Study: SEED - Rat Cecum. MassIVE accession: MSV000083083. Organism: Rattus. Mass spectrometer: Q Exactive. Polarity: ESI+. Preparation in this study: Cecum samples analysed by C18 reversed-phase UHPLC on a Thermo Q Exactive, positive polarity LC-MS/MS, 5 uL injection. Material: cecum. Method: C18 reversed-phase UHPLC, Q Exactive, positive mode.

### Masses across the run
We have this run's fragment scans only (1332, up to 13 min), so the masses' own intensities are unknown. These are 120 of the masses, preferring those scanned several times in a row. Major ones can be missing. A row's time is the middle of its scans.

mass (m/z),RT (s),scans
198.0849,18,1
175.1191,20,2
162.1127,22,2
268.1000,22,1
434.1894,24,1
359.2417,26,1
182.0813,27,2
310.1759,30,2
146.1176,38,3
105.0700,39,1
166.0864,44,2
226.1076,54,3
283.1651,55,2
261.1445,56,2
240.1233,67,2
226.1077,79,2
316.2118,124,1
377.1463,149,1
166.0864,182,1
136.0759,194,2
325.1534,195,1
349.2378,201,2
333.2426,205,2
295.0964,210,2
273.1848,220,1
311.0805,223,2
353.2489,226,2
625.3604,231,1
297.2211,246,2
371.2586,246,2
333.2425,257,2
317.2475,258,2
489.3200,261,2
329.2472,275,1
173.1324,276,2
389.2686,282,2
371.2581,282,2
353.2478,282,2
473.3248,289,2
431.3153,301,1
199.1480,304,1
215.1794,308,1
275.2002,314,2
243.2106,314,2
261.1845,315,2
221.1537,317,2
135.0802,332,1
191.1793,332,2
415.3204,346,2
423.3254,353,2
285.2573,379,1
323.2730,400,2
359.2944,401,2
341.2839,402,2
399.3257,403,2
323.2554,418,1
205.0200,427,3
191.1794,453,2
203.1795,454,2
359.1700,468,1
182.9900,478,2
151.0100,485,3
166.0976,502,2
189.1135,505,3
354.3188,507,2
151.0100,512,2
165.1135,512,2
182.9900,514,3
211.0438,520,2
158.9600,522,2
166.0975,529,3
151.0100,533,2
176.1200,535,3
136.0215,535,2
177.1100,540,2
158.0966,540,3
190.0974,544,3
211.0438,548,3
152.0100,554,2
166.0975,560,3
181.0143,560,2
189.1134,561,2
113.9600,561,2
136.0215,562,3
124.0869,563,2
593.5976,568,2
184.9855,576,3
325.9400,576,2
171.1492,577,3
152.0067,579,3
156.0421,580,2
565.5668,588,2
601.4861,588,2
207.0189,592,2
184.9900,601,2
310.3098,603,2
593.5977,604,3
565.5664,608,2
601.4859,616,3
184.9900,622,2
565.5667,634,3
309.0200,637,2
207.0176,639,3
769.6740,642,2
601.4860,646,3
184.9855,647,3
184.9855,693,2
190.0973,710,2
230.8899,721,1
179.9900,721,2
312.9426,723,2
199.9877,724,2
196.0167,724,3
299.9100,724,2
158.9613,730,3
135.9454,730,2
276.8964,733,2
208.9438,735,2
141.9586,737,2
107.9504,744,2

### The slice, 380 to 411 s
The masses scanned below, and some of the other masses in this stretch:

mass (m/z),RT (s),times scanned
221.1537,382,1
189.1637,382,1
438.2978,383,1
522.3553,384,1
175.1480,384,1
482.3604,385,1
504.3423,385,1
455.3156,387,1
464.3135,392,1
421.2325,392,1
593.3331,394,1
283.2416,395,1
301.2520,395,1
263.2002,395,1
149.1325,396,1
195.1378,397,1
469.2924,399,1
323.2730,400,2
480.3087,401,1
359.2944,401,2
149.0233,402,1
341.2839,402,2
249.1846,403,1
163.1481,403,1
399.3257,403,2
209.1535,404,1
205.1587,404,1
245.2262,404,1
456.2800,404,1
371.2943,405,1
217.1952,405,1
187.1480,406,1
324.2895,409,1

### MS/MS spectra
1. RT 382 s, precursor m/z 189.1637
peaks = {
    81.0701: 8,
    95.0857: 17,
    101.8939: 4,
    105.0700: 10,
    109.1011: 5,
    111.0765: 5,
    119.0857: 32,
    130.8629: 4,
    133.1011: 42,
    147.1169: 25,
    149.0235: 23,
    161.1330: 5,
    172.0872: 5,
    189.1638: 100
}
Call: Fragment formulas: 147.1169 C11H15+, 133.1011 C10H13+, 119.0857 C9H11+. The ion is C14H21+.

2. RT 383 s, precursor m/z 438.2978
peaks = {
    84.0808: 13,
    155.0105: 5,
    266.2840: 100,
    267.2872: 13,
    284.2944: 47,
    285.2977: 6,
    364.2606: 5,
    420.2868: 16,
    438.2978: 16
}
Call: Fragments: 420.2868 C21H43NO5P+, 284.2944 C18H38NO+, 266.2840 C18H36N+. C21H44NO6P, seen as [M+H]+: LPE O-16:1. Double-bond position and branching are not determined.

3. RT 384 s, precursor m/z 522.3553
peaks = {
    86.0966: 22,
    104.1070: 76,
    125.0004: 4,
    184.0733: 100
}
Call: Fragments: 184.0733 C5H15NO4P+, 104.1070 C5H14NO+. LPC 18:1, C26H52NO7P, [M+H]+; lysophosphatidylcholine by its class-specific fragments.

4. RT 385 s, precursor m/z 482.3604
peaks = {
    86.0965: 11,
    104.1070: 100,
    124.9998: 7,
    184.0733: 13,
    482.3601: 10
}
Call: Characteristic ions: 184.0733 phosphocholine head group, 104.1070 choline. LPC O-16:0, C24H52NO6P, [M+H]+ (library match).

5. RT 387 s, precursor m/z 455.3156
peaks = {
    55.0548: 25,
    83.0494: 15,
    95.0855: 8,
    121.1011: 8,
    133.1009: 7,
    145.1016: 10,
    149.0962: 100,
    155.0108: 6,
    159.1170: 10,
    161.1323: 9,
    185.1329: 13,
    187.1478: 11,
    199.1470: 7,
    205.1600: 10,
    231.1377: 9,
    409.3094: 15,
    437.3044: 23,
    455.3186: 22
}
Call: Fragment formulas: 437.3044 C29H41O3+, 149.0962 C10H13O+, 83.0494 C5H7O+, 55.0548 C4H7+. The ion is C29H43O4+.

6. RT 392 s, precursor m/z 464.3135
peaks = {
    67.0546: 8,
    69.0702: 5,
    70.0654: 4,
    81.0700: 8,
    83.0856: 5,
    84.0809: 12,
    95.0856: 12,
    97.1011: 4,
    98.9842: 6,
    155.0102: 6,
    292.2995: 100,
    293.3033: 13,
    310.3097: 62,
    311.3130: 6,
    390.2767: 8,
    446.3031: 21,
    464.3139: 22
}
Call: Peaks explained: 446.3031 C23H45NO5P+, 310.3097 C20H40NO+, 292.2995 C20H38N+, 95.0856 C7H11+, 84.0809 C5H10N+, 67.0546 C5H7+. C23H47NO6P+; most likely C23H46NO6P as [M+H]+. No structure assigned.
Chance of each structure for C23H46NO6P [M+H]+: CCCCCC=CCC=CCCCCCCCCNCCOP(=O)(O)OCC(O)CO (in silico) 0.13 | something else 0.87

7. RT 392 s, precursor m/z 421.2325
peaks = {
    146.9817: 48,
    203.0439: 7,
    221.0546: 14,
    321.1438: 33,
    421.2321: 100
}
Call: Fragments: 321.1438 C12H27NaO6P+, 221.0546 C6H15NaO5P+, 146.9817 C2H5NaO4P+. C18H39NaO7P+; most likely C18H39O7P as [M+Na]+. No structure assigned. Likely class: Organic phosphoric acids and derivatives.
Chance of each structure for C18H39O7P [M+Na]+: Tri(butoxyethyl)phosphate, CCCCOCCOP(=O)(OCCOCCCC)OCCOCCCC 0.17 | something else 0.83

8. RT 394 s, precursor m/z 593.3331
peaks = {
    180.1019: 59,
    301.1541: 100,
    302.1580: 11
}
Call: Assigned product ions: 301.1541 C17H21N2O3+, 180.1019 C10H14NO2+. The ion is C33H45N4O6+.

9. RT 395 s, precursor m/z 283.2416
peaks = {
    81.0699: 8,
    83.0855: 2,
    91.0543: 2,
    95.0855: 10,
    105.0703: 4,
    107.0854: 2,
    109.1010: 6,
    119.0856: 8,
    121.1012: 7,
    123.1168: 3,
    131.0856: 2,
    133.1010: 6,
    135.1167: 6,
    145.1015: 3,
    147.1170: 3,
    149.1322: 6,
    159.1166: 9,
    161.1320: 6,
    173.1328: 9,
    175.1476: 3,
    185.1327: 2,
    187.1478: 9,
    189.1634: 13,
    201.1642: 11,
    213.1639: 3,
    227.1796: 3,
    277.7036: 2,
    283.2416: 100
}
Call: Fragments: 201.1642 C15H21+, 189.1634 C14H21+. The ion is C21H31+.
Chance of each structure for C21H34O2 [M+H-2H2O]+: C=CC1CCC2C3C(O)CC4CC(O)CCC4(C)C3CCC12C 0.16 | C=CC1CCC2C3CCC4CC(O)CCC4(C)C3CC(O)C12C 0.09 | something else 0.75

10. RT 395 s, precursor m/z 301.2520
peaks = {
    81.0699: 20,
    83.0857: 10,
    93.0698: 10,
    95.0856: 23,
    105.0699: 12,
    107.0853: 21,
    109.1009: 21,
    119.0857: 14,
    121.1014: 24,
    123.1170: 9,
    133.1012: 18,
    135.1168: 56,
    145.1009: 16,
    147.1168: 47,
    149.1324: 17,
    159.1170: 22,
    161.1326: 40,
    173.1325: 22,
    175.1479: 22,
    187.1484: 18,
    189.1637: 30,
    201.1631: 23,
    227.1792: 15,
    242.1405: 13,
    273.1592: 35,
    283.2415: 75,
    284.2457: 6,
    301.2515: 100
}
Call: Assigned product ions: 283.2415 C21H31+, 161.1326 C12H17+, 147.1168 C11H15+, 135.1168 C10H15+. The ion is C21H33O+.

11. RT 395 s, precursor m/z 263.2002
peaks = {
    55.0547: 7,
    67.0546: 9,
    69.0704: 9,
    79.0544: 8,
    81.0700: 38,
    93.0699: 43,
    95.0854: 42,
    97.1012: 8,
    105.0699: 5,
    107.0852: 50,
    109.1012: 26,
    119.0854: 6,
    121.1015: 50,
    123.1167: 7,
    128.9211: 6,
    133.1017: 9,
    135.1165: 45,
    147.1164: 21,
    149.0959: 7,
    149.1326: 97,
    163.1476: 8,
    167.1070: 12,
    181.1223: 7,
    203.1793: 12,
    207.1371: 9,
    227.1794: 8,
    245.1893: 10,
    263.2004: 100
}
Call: Fragment formulas: 149.1326 C11H17+, 121.1015 C9H13+, 107.0852 C8H11+. The ion is C17H27O2+.

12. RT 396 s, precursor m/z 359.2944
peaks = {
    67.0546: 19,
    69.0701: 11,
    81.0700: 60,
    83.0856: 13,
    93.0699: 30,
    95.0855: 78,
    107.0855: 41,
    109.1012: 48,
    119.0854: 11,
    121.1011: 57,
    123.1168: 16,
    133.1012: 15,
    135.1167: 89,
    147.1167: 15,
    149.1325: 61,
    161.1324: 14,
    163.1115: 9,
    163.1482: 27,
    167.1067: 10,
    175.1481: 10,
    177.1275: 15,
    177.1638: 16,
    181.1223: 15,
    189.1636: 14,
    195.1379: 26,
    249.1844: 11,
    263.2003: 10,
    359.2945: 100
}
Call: Assigned ions: 149.1325 C11H17+, 135.1167 C10H15+, 95.0855 C7H11+. [M+H-H2O]+, C24H40O3, CC(CCC(=O)O)C1CCC2C3CCC4CC(O)CCC4(C)C3CCC12C, Lithocholic acid [level 2]

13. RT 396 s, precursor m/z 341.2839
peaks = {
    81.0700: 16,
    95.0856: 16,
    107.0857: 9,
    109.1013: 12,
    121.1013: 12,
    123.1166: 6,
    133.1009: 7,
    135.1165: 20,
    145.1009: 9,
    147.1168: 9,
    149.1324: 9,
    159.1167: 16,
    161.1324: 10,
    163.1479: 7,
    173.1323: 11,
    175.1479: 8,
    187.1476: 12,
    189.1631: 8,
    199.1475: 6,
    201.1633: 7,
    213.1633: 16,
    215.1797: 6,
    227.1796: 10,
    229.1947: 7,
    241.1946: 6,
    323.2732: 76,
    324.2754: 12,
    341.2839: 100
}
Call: Assigned product ions: 323.2732 C24H35+, 135.1165 C10H15+. The ion is C24H37O+.
Chance of each structure: CC(CCC=O)C1CCC2C3CCC4CC(O)CCC4(C)C3=CCC12C as [M+H-H2O]+ 0.04 | CC(=O)CCCC1CCC2C3CC=C4CC(O)CCC4(C)C3CCC12C as [M+H-H2O]+ 0.03 | Lithocholic acid, CC(CCC(=O)O)C1CCC2C3CCC4CC(O)CCC4(C)C3CCC12C as [M+H-2H2O]+ 0.03 | something else 0.90

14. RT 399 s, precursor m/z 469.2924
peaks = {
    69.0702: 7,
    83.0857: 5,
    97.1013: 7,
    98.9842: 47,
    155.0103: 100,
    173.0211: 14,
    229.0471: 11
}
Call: Fragments: 229.0471 C6H14O7P+, 173.0211 C3H10O6P+, 155.0103 C3H8O5P+, 98.9842 H4O4P+, 97.1013 C7H13+, 69.0702 C5H9+. [M+H]+ of LPG O-16:1, C22H45O8P.

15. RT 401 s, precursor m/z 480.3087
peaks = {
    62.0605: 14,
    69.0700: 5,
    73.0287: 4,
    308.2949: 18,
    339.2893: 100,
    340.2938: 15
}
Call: Peaks explained: 339.2893 C21H39O3+, 308.2949 C20H38NO+. lysophosphatidylethanolamine; LPE 18:1; C23H46NO7P; [M+H]+.

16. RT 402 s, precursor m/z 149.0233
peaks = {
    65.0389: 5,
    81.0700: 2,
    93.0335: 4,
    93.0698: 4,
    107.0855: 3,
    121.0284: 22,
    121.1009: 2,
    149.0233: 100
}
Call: Fragments: 121.0284 C7H5O2+, 65.0389 C5H5+. The ion is C8H5O3+.

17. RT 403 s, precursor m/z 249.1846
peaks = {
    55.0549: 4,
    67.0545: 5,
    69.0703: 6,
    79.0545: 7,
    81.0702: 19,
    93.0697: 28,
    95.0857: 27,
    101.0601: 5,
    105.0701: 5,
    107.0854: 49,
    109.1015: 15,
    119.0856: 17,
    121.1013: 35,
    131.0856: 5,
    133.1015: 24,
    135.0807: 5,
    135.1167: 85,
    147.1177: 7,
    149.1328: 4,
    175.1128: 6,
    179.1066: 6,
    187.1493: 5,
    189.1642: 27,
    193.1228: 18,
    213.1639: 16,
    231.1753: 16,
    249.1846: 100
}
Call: Fragment formulas: 135.1167 C10H15+, 121.1013 C9H13+, 107.0854 C8H11+. The ion is C16H25O2+.

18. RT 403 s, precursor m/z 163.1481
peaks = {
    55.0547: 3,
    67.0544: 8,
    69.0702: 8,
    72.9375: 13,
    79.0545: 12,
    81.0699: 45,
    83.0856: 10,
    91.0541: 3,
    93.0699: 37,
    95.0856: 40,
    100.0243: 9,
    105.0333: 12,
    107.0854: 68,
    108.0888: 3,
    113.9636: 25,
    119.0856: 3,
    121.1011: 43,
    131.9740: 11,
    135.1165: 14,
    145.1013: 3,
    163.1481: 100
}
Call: Fragments: 107.0854 C8H11+, 81.0699 C6H9+. The ion is C12H19+.

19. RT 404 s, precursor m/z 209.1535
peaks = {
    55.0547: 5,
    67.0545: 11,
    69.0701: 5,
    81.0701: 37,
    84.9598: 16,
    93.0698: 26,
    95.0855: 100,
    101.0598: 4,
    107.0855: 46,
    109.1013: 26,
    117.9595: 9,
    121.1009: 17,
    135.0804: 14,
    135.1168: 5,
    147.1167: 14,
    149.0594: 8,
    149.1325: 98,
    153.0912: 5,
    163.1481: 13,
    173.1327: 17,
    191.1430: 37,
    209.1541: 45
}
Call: Assigned product ions: 191.1430 C13H19O+, 149.1325 C11H17+, 107.0855 C8H11+, 95.0855 C7H11+. The ion is C13H21O2+.

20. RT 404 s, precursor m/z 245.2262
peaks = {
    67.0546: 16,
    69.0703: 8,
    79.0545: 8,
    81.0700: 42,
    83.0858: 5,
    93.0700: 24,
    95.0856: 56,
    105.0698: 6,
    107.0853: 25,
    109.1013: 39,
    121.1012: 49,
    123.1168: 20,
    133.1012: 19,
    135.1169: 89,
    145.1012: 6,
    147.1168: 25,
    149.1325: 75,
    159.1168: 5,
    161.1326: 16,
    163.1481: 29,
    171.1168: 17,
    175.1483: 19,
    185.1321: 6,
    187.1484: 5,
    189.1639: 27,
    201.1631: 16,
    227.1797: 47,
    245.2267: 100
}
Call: Fragment formulas: 149.1325 C11H17+, 135.1169 C10H15+. The ion is C18H29+.

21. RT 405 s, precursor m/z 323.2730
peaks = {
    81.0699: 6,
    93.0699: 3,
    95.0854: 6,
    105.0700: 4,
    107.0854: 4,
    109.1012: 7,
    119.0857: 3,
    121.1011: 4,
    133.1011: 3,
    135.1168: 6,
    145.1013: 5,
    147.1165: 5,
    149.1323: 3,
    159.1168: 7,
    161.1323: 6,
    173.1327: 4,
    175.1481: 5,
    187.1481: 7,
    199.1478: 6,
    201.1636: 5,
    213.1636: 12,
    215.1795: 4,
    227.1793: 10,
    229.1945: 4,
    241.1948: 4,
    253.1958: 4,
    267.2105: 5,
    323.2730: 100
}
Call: Fragments: 227.1793 C17H23+, 213.1636 C16H21+, 187.1481 C14H19+, 159.1168 C12H15+, 135.1168 C10H15+, 109.1012 C8H13+. Ion formula probably C24H35+.

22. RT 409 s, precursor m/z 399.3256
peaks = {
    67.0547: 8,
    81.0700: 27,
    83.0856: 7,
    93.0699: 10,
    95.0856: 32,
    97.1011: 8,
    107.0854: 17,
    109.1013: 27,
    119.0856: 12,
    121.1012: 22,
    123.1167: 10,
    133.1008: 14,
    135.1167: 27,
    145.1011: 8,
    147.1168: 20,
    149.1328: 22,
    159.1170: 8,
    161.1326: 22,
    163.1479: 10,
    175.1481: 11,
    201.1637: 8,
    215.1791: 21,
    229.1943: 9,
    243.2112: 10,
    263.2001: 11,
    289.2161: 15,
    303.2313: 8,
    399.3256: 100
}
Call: Fragments: 149.1328 C11H17+, 135.1167 C10H15+, 121.1012 C9H13+, 109.1013 C8H13+, 95.0856 C7H11+, 81.0700 C6H9+. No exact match. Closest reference: ChenoDeoxyCholic acid, CC(CCC(=O)O)C1CCC2C3C(O)CC4CC(O)CCC4(C)C3CCC12C ([M+H-2H2O]+ 357.2788), shifted by +42.0470 (+C3H6). 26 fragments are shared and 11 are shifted. Ion formula C27H43O2+. Treat the relationship as a lead only.

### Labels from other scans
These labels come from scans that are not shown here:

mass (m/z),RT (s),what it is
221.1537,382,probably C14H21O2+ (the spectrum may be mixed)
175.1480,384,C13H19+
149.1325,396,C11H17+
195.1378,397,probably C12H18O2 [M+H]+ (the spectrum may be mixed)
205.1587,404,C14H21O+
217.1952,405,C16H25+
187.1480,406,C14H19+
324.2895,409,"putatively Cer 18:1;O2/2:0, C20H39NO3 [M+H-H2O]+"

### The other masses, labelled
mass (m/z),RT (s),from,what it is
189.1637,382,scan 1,C14H21+
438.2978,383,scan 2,"putatively LPE O-16:1, C21H44NO6P [M+H]+"
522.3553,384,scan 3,"LPC 18:1, C26H52NO7P [M+H]+"
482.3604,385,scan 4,"putatively LPC O-16:0, C24H52NO6P [M+H]+"
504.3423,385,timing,probably [M+Na]+ of the molecule that gives 482.3604 (putatively LPC O-16:0)
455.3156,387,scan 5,C29H43O4+
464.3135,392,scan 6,probably C23H46NO6P [M+H]+
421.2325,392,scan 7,probably C18H39O7P [M+Na]+
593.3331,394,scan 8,C33H45N4O6+
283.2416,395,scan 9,C21H31+
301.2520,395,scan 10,C21H33O+
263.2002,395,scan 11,C17H27O2+
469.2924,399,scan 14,"LPG O-16:1, C22H45O8P [M+H]+"
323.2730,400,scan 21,tentatively C24H35+
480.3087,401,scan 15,"LPE 18:1, C23H46NO7P [M+H]+"
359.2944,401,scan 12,"putatively Lithocholic acid, C24H40O3 [M+H-H2O]+"
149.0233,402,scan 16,C8H5O3+
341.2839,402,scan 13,C24H37O+
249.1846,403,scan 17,C16H25O2+
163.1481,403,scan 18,C12H19+
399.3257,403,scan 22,C27H43O2+
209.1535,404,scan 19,C13H21O2+
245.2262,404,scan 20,C18H29+
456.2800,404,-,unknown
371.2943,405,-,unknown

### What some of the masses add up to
- At 385 s, 2 masses probably come from one molecule, putatively LPC O-16:0 (C24H52NO6P): 482.3604 [M+H]+ and 504.3423 [M+Na]+.